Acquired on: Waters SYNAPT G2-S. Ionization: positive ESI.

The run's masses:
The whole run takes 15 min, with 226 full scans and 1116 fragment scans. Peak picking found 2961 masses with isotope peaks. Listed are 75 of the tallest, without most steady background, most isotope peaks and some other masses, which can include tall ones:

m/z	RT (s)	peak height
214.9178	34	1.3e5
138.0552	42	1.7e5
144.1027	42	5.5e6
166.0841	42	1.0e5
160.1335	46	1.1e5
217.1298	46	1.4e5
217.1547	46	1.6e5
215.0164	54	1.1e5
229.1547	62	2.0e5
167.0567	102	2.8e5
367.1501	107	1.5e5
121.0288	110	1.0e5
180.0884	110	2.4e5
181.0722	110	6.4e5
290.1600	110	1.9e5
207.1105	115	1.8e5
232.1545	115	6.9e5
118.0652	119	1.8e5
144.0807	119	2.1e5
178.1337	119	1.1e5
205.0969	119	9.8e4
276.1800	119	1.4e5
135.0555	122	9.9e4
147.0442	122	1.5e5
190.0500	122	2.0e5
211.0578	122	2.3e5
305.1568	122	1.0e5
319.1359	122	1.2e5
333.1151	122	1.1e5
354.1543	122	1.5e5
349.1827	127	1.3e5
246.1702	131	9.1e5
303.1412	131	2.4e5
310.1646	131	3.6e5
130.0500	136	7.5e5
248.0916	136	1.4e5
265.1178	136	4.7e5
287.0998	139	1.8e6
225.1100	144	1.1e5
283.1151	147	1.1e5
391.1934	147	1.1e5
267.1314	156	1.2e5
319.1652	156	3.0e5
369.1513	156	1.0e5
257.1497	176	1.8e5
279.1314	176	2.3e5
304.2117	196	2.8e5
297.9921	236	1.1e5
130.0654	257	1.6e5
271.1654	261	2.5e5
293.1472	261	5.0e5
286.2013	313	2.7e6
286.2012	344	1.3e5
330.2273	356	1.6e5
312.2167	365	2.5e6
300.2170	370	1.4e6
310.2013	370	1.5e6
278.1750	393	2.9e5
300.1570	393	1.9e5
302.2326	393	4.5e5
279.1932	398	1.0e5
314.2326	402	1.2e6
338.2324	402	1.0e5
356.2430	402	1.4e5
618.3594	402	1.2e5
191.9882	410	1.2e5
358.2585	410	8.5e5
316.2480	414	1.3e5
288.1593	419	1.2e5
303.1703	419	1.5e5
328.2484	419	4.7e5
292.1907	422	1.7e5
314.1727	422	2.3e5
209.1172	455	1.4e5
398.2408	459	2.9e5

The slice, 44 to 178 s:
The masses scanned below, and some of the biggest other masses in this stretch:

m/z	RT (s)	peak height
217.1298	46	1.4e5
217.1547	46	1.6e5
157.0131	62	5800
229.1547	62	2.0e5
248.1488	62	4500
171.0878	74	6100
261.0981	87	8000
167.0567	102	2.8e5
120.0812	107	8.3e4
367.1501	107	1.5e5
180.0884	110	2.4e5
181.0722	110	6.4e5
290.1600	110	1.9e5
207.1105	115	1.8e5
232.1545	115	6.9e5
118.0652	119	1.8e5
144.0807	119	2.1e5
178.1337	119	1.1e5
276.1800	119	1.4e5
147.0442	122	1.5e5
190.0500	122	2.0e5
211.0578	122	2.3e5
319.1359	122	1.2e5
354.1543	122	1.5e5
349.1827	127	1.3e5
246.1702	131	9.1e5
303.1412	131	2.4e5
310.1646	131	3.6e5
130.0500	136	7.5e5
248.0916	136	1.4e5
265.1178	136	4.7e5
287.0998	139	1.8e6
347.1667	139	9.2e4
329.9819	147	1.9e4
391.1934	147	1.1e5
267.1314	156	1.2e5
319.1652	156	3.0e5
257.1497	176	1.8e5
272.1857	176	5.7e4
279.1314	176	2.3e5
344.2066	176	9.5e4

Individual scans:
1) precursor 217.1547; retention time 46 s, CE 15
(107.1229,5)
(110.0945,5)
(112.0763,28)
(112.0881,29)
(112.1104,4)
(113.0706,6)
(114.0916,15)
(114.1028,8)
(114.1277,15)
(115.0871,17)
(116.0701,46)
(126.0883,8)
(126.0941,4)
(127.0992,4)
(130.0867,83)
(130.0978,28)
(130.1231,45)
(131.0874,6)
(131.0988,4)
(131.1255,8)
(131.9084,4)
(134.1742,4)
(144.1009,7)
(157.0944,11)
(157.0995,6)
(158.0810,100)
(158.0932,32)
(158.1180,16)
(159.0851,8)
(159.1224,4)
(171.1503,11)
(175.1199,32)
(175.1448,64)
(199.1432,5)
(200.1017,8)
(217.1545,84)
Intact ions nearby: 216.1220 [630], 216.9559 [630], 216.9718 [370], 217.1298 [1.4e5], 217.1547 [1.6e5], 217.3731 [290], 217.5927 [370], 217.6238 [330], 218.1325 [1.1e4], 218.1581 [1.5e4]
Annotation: Ion C10H21N2O3+, likely [M+H]+ of C10H20N2O3; structure open. (p = 0.93). Class: Carboxylic acids and derivatives.
Fragment ions:
- 112.0763: C6H10NO+ loss of C4H11NO2
- 113.0706: C5H9N2O+ loss of C5H12O2
- 114.0916: C6H12NO+ loss of C4H9NO2
- 114.1277: C7H16N+ loss of C3H5NO3
- 115.0871: C5H11N2O+ loss of C5H10O2
- 116.0701: C5H10NO2+ loss of C5H11NO
- 130.0867: C6H12NO2+ loss of C4H9NO
- 130.1231: C7H16NO+ loss of C3H5NO2
- 144.1009: C7H14NO2+ loss of C3H7NO
- 158.0810: C7H12NO3+ loss of C3H9N
- 158.1180: C8H16NO2+ loss of C2H5NO
- 171.1503: C9H19N2O+ loss of CH2O2
- 175.1448: C8H19N2O2+ loss of C2H2O
- 199.1432: C10H19N2O2+ loss of H2O
- 217.1545: C10H21N2O3+ (precursor)
Chance of each structure for C10H20N2O3 [M+H]+:
- 21% CC(=O)NC(CCCNC(C)C)C(=O)O (in silico)
- 79% not listed

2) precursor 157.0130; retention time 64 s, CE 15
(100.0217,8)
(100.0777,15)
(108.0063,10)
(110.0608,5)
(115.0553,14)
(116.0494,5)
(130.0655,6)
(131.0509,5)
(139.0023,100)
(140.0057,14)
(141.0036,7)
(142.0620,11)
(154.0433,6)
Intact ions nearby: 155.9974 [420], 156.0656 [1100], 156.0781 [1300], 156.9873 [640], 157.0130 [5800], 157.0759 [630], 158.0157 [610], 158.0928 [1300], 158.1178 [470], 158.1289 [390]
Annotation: Ion formula C6H5O5+; adduct and structure open. (p = 0.95).
Chance of each structure for C6H4O5 [M+H]+:
- 34% 2,5-Furandicarboxylic acid, O=C(O)c1ccc(C(=O)O)o1
- 66% not listed

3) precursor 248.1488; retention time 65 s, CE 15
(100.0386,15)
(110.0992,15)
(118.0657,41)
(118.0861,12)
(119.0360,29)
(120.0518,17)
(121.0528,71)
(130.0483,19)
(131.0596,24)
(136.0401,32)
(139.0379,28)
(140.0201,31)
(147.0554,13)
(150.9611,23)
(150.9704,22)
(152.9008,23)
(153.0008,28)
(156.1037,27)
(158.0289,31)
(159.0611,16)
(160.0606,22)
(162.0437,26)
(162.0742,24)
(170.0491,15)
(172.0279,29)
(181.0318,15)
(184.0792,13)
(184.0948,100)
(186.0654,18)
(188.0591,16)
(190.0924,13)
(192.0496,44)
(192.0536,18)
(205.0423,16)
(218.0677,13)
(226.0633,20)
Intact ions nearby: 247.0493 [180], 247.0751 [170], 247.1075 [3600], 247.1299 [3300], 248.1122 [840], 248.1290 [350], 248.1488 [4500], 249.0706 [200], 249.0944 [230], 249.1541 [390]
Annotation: By mass alone: 118.0861 C5H12NO2+, 118.0657 C8H8N+.

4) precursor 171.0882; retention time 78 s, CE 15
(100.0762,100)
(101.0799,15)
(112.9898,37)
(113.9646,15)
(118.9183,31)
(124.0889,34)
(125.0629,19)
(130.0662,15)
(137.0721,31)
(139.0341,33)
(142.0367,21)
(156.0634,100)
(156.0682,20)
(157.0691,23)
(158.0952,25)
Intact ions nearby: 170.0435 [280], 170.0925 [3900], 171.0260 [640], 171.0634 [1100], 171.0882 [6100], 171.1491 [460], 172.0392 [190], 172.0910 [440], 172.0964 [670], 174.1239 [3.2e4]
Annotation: Tentative composition C6H11N4O2+. This scan alone may not settle the call. Some main peaks are unassigned, so the spectrum may be mixed.

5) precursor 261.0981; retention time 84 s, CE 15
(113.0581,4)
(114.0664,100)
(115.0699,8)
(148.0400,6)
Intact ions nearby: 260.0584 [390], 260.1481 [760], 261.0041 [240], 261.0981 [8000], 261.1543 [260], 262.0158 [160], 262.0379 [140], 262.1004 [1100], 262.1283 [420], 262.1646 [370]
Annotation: Tentative composition C12H13N4O3+. (p = 0.68).
Fragment ions:
- 114.0664: C4H8N3O+ loss of C8H5NO2
- 148.0400: C8H6NO2+ loss of C4H7N3O

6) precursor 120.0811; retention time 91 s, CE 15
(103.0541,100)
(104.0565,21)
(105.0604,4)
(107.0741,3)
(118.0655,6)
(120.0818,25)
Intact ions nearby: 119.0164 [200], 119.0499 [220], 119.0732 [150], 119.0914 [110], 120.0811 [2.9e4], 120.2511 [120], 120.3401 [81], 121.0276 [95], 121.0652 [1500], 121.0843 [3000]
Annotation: Ion formula C8H10N+; adduct and structure open. (p = 1.00).
Fragment ions:
- 103.0541: C8H7+ loss of NH3
- 120.0818: C8H10N+ (precursor)

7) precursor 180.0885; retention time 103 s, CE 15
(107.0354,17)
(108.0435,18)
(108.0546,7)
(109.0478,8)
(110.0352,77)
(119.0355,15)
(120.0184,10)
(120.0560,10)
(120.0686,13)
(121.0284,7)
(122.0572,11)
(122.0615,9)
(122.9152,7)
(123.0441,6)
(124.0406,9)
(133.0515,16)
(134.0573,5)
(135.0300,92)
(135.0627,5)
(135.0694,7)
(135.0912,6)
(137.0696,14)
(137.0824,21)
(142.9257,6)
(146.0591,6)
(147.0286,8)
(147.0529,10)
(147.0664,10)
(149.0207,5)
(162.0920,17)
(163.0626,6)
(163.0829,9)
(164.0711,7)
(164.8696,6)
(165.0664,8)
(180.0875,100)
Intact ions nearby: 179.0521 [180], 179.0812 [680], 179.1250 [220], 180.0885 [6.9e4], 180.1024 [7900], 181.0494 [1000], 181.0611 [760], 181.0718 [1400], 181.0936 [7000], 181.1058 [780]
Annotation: Ion C7H10N5O+, likely [M+H]+ of C7H9N5O; structure open. (p = 0.82).
Fragment ions:
- 107.0354: C4H3N4+ loss of C3H7NO
- 108.0546: C5H6N3+ loss of C2H4N2O
- 110.0352: C4H4N3O+ loss of C3H6N2
- 119.0355: C5H3N4+ loss of C2H7NO
- 120.0560: C6H6N3+ loss of CH4N2O
- 133.0515: C6H5N4+ loss of CH5NO
- 135.0300: C5H3N4O+ loss of C2H7N
- 137.0824: C6H9N4+ loss of HNCO
- 163.0626: C7H7N4O+ loss of NH3
- 180.0875: C7H10N5O+ (precursor)
Chance of each structure for C7H9N5O [M+H]+:
- 19% CN(C)c1nc2nc[nH]c2c(=O)[nH]1
- 6% 6-(dimethylamino)-3,7-dihydropurin-2-one, CN(C)c1nc(=O)[nH]c2nc[nH]c12
- 5% N2-Ethyl-guanine, CCNc1nc2nc[nH]c2c(=O)[nH]1
- 70% not listed

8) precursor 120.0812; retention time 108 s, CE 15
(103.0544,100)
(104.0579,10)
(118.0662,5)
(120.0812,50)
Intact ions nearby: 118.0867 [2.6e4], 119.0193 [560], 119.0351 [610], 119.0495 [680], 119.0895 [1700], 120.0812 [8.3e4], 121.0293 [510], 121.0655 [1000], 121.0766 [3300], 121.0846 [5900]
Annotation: Ion formula C8H10N+; adduct and structure open. (p = 1.00).
Fragment ions:
- 103.0544: C8H7+ loss of NH3
- 120.0812: C8H10N+ (precursor)

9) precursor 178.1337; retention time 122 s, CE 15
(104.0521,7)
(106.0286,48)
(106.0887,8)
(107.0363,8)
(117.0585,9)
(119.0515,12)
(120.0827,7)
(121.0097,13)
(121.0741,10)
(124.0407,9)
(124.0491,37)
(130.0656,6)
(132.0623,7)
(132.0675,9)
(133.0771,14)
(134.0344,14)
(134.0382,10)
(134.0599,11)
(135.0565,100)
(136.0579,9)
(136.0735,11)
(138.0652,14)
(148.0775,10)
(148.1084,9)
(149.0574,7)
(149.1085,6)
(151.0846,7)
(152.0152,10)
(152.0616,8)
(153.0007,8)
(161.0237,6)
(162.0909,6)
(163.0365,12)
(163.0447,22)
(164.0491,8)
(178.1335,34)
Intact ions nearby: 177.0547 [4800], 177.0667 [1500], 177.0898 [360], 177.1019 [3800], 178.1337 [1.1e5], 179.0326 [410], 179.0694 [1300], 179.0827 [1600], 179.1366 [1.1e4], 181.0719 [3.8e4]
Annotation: Precursor loses C2H7N to 133.0771.

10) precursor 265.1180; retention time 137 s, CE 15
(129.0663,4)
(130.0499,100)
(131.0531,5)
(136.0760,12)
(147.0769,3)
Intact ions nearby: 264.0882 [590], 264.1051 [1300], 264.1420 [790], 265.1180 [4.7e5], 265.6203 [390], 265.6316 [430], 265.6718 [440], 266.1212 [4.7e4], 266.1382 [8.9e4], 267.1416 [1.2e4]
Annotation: [M+H]+ of C13H16N2O4: Phenylacetylglutamine, NC(=O)CCC(NC(=O)Cc1ccccc1)C(=O)O. (p = 0.94).
Fragment ions:
- 129.0663: C5H9N2O2+ loss of C8H8O2
- 130.0499: C5H8NO3+ (piece *C(CCC(N)=O)C(=O)O)
- 136.0760: C8H10NO+ (piece *NC(=O)Cc1ccccc1)
Chance of each structure for C13H16N2O4 [M+H]+:
- 94% Phenylacetylglutamine, NC(=O)CCC(NC(=O)Cc1ccccc1)C(=O)O
- 6% not listed

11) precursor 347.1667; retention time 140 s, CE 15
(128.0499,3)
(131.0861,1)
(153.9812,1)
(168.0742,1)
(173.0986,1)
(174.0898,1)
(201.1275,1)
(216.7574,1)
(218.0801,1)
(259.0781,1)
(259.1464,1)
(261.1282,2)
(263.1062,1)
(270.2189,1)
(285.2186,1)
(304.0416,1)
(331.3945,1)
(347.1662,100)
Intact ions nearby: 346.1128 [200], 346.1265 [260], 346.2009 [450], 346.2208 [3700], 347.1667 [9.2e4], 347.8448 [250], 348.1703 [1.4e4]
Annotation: By mass alone: 131.0861 C10H11+, 128.0499 C9H6N+.

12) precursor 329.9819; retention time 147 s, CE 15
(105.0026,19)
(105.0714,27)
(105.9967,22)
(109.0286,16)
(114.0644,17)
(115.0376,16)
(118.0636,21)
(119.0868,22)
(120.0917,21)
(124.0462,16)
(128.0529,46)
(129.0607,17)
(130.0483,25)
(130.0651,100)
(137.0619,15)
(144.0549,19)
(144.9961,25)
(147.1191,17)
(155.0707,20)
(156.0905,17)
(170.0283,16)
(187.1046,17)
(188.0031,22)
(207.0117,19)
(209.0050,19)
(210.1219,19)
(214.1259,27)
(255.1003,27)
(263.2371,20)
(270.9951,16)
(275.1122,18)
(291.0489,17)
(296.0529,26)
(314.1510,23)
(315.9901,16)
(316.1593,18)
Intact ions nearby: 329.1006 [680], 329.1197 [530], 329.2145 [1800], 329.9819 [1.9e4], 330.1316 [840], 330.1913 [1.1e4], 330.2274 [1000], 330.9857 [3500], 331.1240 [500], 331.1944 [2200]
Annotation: By mass alone: 119.0868 C9H11+.

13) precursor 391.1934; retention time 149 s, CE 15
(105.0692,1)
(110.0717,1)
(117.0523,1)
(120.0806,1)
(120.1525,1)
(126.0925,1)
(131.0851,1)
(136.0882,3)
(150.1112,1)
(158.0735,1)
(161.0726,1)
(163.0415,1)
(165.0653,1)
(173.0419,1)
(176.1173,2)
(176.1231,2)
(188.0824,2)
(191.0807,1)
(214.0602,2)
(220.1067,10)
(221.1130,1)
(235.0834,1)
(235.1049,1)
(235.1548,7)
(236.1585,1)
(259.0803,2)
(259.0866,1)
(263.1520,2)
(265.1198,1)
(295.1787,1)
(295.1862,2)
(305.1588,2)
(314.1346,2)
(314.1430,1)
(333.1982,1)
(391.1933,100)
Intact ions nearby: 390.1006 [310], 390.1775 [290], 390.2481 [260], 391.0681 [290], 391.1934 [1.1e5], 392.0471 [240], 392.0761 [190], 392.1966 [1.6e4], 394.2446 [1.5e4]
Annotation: By mass alone: 150.1112 C6H16NO3+, 126.0925 C7H12NO+.

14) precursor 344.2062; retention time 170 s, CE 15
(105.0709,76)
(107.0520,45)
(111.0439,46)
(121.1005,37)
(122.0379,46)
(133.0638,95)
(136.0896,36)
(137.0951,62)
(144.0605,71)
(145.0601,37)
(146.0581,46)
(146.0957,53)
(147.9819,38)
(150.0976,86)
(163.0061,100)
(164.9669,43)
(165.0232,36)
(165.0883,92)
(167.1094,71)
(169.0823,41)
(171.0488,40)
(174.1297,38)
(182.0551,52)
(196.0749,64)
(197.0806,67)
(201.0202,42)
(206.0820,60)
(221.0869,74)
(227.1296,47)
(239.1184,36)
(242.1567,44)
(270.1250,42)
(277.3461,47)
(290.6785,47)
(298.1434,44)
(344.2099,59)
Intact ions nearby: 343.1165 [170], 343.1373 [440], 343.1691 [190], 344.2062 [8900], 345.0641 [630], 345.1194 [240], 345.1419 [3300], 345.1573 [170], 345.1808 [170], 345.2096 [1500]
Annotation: Ion formula C17H30NO6+; adduct and structure open. This scan alone may not settle the call. Some main peaks are unassigned, so the spectrum may be mixed.

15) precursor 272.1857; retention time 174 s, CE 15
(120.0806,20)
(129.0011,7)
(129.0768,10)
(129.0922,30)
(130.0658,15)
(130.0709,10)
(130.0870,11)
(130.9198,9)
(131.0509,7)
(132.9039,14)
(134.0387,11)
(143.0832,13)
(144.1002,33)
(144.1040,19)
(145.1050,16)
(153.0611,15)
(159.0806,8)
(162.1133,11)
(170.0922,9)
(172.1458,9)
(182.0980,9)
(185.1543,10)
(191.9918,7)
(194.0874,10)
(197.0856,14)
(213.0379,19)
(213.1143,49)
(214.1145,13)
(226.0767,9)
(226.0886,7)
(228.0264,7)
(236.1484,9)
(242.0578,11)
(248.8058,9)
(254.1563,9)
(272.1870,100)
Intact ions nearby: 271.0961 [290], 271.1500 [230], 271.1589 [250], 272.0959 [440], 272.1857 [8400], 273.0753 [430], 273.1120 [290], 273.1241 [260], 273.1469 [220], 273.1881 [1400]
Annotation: By mass alone: 129.0922 C7H13O2+.

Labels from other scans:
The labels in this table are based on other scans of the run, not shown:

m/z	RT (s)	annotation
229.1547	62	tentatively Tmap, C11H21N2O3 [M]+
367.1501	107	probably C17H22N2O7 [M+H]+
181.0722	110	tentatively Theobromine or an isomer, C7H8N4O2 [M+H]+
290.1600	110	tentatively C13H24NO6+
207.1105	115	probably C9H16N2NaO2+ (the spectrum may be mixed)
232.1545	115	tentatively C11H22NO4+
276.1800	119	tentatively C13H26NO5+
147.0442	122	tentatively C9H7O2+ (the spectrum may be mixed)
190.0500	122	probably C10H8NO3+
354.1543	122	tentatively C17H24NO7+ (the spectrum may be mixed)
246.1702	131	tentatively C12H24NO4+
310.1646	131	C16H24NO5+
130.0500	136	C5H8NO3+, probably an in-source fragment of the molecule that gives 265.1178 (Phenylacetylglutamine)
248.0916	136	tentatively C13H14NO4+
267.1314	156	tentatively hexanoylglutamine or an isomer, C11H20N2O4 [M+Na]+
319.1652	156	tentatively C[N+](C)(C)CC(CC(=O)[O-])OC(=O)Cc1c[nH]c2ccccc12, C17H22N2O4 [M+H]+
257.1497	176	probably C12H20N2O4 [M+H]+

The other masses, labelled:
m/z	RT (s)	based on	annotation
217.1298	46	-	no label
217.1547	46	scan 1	probably C10H20N2O3 [M+H]+
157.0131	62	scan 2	C6H5O5+
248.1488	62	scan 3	no label
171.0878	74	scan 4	tentatively C6H11N4O2+ (the spectrum may be mixed)
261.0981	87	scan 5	tentatively C12H13N4O3+
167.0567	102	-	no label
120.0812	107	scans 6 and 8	C8H10N+
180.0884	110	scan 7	probably C7H9N5O [M+H]+
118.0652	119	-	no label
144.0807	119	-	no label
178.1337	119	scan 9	no label
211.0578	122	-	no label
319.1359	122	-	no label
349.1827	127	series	likely a PEG-type polymer or detergent, one of a series 44.026 Da apart in neutral mass
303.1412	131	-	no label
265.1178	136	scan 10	Phenylacetylglutamine, C13H16N2O4 [M+H]+
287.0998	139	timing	probably [M+Na]+ of the molecule that gives 265.1178 (Phenylacetylglutamine)
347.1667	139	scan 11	no label
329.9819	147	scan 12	no label
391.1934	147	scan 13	no label
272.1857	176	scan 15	no label
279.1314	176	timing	probably [M+Na]+ of the molecule that gives 257.1497 (C12H20N2O4)
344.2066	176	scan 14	probably C17H30NO6+ (the spectrum may be mixed)

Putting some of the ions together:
- At 136 s, 3 masses probably come from one molecule, Phenylacetylglutamine (C13H16N2O4): 265.1178 [M+H]+, 287.0998 [M+Na]+ and 130.0500 fragment.
- At 176 s, 2 masses probably come from one molecule, C12H20N2O4: 257.1497 [M+H]+ and 279.1314 [M+Na]+.